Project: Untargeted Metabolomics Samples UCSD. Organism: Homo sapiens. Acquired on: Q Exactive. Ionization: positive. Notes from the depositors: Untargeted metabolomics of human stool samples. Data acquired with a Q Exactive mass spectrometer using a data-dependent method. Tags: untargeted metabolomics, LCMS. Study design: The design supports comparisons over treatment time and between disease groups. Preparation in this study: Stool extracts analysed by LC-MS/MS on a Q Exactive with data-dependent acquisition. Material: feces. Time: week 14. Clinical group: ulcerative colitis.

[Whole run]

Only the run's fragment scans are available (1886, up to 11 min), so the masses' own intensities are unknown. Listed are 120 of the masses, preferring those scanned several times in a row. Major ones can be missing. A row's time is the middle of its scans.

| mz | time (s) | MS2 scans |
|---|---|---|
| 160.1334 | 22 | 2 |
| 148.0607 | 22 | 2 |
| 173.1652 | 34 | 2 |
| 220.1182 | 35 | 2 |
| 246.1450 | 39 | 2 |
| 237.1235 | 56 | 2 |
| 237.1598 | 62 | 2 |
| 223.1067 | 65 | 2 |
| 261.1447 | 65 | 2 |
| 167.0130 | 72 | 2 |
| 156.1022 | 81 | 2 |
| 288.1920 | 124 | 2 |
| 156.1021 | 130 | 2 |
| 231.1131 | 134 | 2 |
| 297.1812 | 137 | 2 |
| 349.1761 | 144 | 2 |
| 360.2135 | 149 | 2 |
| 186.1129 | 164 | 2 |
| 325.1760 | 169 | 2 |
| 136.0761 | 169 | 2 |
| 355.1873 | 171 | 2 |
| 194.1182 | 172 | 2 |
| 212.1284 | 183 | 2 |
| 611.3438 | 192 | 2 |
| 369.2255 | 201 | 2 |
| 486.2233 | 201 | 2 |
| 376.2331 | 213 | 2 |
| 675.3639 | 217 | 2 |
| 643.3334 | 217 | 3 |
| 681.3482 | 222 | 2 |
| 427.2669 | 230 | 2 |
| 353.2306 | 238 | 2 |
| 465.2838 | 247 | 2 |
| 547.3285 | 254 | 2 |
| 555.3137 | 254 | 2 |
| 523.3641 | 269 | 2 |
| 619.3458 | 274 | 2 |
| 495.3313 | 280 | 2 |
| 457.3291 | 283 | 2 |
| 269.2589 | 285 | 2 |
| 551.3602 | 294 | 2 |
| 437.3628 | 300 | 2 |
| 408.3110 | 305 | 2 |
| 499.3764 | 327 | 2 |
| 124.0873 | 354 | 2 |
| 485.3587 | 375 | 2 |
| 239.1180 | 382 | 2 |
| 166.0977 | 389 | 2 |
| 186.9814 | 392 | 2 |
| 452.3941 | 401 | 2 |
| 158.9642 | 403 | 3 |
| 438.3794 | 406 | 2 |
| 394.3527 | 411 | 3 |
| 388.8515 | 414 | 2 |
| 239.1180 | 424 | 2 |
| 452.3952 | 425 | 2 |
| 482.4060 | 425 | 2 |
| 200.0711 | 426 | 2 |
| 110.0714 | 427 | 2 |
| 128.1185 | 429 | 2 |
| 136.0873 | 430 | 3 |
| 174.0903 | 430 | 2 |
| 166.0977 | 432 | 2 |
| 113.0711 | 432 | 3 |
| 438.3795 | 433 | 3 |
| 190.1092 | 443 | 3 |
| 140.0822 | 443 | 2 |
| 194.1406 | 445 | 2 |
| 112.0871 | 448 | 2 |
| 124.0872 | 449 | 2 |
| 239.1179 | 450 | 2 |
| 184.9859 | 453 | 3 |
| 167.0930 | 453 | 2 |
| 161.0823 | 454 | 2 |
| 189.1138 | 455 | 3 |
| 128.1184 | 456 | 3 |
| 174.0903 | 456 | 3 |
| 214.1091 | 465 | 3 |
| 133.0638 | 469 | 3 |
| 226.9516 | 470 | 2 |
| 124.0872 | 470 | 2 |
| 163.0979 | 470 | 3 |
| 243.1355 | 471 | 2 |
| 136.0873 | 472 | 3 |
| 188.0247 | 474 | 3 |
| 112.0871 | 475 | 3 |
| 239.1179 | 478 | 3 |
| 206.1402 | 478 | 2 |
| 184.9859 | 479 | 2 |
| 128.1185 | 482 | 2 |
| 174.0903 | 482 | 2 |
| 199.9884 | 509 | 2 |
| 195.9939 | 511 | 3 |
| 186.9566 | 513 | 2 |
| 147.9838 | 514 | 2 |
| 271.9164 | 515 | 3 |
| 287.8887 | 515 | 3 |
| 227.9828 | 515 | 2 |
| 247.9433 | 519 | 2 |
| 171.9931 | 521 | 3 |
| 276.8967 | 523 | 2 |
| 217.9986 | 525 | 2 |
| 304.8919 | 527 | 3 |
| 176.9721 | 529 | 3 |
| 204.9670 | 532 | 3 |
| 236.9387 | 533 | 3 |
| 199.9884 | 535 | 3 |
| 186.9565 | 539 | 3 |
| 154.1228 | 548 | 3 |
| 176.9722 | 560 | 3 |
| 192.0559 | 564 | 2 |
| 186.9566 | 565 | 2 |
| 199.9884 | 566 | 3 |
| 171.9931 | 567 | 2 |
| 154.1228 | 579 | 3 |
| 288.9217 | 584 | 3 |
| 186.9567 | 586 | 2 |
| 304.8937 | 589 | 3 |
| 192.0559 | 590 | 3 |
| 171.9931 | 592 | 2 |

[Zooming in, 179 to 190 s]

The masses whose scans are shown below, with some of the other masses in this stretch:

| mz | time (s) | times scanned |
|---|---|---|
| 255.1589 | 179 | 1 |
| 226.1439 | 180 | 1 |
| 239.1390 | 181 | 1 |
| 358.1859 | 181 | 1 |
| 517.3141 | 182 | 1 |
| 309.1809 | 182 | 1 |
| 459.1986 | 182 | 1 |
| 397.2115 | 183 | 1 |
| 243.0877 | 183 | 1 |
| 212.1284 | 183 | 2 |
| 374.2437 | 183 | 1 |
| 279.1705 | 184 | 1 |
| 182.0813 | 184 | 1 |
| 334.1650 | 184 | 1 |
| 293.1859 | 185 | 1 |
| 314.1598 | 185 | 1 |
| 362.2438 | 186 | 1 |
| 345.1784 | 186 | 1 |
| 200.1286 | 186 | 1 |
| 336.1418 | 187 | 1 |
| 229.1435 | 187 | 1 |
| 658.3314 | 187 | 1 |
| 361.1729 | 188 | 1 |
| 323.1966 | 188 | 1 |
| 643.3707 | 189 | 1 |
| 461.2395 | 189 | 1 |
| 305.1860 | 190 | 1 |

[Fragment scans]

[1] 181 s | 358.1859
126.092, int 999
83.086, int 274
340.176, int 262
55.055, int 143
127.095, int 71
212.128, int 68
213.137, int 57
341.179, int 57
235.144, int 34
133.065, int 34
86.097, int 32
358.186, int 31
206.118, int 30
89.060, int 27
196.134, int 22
Level 4: C17H28NO7+.

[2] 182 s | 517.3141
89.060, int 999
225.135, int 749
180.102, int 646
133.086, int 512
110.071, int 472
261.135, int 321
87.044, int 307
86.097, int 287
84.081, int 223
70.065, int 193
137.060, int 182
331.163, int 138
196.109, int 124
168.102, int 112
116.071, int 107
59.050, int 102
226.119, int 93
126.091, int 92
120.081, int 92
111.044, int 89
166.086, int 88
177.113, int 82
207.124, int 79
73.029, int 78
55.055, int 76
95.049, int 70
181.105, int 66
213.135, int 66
Small ions: 133.086 C6H13O3+, 110.071 C5H8N3+, 89.060 C4H9O2+, 87.044 C4H7O2+, 86.097 C5H12N+.

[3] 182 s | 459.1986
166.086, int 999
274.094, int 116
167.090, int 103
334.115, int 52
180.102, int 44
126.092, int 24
Ion C21H27N6O6+; neutral C21H26N6O6, RDBE 12; structure open.

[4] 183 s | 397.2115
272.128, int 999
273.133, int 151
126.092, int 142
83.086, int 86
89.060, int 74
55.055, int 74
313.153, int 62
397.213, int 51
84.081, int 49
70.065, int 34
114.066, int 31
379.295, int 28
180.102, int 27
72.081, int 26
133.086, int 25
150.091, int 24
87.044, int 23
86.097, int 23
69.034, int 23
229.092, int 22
Best ion formula, uncertain: C23H29N2O4+.

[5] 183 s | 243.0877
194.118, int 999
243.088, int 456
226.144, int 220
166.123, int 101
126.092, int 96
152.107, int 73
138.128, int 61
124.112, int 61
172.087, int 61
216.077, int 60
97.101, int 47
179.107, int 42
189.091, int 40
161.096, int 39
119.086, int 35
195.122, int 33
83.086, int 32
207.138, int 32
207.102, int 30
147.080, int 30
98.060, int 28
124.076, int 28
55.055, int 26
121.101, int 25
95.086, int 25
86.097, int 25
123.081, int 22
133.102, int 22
Best ion formula, uncertain: C12H11N4O2+. This scan alone may not settle the call. Some main peaks are unassigned, so the spectrum may be mixed.

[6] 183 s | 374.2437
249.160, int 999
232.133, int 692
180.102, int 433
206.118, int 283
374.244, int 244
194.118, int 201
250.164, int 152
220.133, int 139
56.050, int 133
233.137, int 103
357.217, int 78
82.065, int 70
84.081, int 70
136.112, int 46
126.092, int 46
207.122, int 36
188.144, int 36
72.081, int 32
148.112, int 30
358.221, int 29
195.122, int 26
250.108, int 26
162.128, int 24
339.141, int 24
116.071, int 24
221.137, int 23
Ion C21H32N3O3+, likely [M+H]+ of C21H31N3O3; structure open.

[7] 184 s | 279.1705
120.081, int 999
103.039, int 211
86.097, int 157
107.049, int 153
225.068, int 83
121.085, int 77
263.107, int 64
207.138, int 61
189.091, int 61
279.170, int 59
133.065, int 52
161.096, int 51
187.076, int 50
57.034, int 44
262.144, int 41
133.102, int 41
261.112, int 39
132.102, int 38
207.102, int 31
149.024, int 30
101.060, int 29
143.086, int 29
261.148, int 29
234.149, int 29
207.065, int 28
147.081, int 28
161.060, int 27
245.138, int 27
Ion C15H23N2O3+, likely [M+H]+ of C15H22N2O3; structure open. Likely class: Carboxylic acids and derivatives.
Candidates for C15H22N2O3 [M+H]+, with the chance of each: Phenylalanylisoleucine, CCC(C)C(NC(=O)C(N)Cc1ccccc1)C(=O)O: 0.11; not listed: 0.89

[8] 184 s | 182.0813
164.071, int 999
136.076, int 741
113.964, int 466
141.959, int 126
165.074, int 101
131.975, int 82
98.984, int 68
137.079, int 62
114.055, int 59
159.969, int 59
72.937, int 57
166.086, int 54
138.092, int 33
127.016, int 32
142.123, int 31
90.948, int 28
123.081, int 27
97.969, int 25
Mass differences fit H2O to 164.071, CH2O2 to 136.076. Best ion formula, uncertain: C9H12NO3+.
Candidates for C9H11NO3 [M+H]+, with the chance of each: Tyrosine, NC(Cc1ccc(O)cc1)C(=O)O: 0.12; not listed: 0.88

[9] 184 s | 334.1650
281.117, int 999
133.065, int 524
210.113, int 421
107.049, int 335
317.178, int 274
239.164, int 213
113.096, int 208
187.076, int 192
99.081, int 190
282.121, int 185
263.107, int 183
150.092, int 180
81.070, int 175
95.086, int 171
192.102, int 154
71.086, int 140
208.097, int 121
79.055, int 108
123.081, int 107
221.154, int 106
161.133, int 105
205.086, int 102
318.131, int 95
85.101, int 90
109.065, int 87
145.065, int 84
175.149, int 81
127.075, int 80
Composition C18H24NO5+; not identified further.

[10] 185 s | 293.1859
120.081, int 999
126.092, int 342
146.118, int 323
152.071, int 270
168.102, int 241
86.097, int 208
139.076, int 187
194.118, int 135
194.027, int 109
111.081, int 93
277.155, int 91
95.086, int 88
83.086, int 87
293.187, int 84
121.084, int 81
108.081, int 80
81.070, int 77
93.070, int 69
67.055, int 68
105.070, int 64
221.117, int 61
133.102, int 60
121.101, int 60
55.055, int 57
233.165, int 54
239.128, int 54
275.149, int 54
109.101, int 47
Best ion formula, uncertain: C16H25N2O3+.
Candidates for C16H24N2O3 [M+H]+, with the chance of each: COC(=O)C(CC(C)C)NC(=O)C(N)Cc1ccccc1: 0.31; COC(=O)C(Cc1ccccc1)NC(=O)C(N)CC(C)C: 0.05; not listed: 0.64

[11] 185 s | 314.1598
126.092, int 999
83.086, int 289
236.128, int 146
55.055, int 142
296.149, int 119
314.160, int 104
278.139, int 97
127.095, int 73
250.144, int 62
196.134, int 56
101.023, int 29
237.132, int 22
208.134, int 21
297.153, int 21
Composition C15H24NO6+; not identified further.

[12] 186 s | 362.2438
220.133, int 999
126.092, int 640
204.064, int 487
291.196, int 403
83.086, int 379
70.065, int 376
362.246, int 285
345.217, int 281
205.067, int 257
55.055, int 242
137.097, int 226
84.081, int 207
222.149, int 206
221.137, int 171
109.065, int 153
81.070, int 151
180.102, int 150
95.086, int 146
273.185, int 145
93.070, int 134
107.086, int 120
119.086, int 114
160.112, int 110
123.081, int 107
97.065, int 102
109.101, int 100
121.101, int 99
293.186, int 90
Mass differences fit NH3 to 345.217. Small ions: 137.097 C9H13O+, 126.092 C7H12NO+, 83.086 C6H11+, 70.065 C4H8N+, 55.055 C4H7+.

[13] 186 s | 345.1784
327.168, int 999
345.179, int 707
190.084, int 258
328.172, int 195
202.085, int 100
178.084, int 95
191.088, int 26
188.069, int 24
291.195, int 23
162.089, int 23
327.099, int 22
Mass differences fit H2O to 327.168. Tentative formulas, best first: C17H26N2NaO4+, score 0.27.

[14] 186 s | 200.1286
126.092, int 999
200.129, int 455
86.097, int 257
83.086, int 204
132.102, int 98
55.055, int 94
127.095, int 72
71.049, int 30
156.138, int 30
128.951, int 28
Ion C10H18NO3+, likely [M+H]+ of C10H17NO3; structure open.

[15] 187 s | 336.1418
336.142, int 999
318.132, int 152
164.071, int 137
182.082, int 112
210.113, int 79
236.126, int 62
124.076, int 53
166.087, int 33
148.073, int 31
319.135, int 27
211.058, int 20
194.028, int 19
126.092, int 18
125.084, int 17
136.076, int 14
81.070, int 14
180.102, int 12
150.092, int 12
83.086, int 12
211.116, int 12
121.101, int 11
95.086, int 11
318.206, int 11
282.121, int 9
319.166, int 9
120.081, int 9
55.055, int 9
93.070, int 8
Composition C15H23NNaO6+; not identified further. Another ion of the same compound would help confirm this.

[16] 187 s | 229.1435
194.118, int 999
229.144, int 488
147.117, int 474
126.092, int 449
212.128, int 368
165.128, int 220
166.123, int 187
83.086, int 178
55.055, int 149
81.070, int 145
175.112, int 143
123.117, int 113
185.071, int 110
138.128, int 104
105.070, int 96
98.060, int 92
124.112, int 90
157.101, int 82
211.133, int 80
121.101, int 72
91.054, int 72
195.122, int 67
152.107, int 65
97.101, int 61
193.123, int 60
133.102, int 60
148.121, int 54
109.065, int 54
Mass differences fit 3 H2O to 175.112, CH2O2 + H2O to 165.128, C6H10O4 to 83.086. Composition C12H21O4+; not identified further. Some main peaks are unassigned, so the spectrum may be mixed.

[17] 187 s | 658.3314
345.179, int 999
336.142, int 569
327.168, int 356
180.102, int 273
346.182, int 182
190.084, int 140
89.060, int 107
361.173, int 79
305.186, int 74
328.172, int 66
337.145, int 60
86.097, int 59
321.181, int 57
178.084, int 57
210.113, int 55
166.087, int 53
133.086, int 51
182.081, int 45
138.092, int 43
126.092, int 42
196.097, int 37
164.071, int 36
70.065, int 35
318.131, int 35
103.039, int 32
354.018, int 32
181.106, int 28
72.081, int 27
Small ions: 133.086 C6H13O3+, 89.060 C4H9O2+, 86.097 C5H12N+.

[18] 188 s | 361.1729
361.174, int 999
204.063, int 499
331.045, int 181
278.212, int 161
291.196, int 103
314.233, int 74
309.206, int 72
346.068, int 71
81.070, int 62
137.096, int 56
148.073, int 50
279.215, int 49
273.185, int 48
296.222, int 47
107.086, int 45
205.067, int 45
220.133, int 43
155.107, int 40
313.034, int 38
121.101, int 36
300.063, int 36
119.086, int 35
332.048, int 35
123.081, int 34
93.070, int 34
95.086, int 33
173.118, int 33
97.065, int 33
Small ions: 155.107 C9H15O2+, 137.096 C9H13O+, 121.101 C9H13+, 107.086 C8H11+, 81.070 C6H9+.

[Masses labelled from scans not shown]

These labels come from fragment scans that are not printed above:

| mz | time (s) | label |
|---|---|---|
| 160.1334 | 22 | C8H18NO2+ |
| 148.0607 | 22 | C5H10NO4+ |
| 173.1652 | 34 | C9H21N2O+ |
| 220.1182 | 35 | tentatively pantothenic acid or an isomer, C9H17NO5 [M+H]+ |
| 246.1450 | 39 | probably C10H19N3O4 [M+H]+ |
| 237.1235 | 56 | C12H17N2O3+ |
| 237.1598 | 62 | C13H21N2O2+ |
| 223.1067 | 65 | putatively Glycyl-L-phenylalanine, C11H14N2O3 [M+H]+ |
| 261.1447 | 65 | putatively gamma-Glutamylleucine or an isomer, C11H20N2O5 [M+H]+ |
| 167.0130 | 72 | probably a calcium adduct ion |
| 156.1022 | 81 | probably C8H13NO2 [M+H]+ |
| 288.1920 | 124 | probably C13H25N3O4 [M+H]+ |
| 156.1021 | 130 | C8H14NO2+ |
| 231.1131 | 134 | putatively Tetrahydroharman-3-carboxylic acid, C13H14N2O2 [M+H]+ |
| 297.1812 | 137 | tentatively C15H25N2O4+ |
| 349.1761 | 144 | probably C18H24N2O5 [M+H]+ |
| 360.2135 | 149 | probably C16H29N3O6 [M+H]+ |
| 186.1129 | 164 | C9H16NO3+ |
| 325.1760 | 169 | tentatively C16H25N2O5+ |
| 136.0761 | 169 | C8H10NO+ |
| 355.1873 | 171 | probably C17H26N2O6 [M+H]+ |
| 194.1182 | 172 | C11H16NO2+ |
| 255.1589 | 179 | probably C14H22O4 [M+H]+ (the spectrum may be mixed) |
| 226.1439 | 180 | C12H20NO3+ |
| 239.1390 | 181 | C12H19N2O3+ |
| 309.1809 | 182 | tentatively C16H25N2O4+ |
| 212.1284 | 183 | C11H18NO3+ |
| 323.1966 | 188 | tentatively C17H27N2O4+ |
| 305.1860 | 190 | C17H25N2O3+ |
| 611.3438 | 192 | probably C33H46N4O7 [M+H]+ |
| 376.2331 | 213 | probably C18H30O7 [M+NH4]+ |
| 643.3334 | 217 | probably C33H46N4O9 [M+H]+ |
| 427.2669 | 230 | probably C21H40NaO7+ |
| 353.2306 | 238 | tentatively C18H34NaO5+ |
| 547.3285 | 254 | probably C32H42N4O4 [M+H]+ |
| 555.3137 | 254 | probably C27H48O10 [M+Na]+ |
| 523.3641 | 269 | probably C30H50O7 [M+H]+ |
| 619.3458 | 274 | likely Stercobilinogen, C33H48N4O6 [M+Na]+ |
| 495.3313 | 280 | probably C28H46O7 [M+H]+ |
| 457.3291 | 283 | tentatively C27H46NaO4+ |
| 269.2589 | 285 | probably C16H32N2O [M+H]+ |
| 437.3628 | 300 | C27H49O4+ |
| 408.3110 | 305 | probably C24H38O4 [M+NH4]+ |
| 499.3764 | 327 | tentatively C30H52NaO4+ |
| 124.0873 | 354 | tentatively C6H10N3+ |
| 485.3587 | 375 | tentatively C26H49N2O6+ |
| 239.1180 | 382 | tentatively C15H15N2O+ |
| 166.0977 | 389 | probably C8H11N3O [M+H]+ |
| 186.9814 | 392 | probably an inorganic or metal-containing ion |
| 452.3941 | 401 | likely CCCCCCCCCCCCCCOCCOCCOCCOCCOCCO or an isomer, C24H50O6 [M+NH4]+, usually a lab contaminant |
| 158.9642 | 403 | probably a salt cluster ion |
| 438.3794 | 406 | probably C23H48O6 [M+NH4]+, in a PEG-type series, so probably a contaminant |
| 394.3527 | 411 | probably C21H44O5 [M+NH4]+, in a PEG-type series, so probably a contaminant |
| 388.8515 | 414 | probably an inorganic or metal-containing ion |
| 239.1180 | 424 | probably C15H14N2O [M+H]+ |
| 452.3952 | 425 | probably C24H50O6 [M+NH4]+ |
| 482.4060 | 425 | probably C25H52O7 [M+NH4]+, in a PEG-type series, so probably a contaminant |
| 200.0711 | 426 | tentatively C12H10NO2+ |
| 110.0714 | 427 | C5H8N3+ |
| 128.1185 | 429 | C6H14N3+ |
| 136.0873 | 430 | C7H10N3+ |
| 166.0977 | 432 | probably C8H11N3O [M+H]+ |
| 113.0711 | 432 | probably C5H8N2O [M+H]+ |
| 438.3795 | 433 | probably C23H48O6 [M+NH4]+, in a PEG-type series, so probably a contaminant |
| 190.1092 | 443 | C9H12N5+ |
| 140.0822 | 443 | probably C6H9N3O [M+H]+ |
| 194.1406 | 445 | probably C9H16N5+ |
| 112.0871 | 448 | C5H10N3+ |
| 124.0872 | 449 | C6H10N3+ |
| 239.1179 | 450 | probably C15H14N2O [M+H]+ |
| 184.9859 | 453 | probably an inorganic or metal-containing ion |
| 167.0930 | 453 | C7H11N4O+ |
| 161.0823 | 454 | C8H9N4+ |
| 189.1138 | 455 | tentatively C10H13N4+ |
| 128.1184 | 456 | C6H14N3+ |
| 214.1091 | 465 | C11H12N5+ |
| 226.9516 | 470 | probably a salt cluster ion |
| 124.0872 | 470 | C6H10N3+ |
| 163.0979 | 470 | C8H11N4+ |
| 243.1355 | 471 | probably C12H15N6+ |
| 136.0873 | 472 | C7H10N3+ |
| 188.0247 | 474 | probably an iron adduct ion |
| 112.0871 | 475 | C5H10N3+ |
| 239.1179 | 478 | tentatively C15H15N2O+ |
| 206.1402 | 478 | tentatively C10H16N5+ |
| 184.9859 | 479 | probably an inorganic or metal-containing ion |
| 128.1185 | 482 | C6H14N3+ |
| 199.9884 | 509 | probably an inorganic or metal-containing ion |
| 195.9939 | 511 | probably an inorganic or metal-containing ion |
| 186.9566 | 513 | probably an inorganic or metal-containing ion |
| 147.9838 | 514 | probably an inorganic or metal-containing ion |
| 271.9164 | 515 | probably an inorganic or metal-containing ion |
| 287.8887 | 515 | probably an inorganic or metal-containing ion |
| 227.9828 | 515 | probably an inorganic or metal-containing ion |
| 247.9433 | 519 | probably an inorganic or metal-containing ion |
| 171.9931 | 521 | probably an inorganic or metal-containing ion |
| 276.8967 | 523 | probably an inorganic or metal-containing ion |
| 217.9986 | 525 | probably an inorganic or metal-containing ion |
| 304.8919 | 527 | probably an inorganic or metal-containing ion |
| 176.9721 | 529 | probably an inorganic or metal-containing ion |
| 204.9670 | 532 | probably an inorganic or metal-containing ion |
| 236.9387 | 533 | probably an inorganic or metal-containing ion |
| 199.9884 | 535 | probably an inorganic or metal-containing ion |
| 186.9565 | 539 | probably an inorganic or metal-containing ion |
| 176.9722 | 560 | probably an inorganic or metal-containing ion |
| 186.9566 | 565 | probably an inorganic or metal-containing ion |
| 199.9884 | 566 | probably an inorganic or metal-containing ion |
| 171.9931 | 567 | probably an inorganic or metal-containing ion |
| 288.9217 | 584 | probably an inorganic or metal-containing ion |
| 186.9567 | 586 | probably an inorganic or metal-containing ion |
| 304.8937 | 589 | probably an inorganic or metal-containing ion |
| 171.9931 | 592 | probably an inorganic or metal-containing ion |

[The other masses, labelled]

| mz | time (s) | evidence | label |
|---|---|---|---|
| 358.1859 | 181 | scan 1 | C17H28NO7+ |
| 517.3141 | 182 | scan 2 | no label |
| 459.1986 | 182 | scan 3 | C21H27N6O6+ |
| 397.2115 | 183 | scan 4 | tentatively C23H29N2O4+ |
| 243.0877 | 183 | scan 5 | tentatively C12H11N4O2+ (the spectrum may be mixed) |
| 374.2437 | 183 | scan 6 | probably C21H31N3O3 [M+H]+ |
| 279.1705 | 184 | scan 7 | probably C15H22N2O3 [M+H]+ |
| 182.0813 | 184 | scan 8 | tentatively C9H12NO3+ |
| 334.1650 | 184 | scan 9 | C18H24NO5+ |
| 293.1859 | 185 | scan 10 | tentatively C16H25N2O3+ |
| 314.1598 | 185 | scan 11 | C15H24NO6+ |
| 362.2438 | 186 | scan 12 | no label |
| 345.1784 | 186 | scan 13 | no label |
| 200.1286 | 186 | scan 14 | probably C10H17NO3 [M+H]+ |
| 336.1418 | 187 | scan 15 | probably C15H23NNaO6+ |
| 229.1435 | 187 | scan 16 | probably C12H21O4+ (the spectrum may be mixed) |
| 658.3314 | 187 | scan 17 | no label |
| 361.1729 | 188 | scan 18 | no label |
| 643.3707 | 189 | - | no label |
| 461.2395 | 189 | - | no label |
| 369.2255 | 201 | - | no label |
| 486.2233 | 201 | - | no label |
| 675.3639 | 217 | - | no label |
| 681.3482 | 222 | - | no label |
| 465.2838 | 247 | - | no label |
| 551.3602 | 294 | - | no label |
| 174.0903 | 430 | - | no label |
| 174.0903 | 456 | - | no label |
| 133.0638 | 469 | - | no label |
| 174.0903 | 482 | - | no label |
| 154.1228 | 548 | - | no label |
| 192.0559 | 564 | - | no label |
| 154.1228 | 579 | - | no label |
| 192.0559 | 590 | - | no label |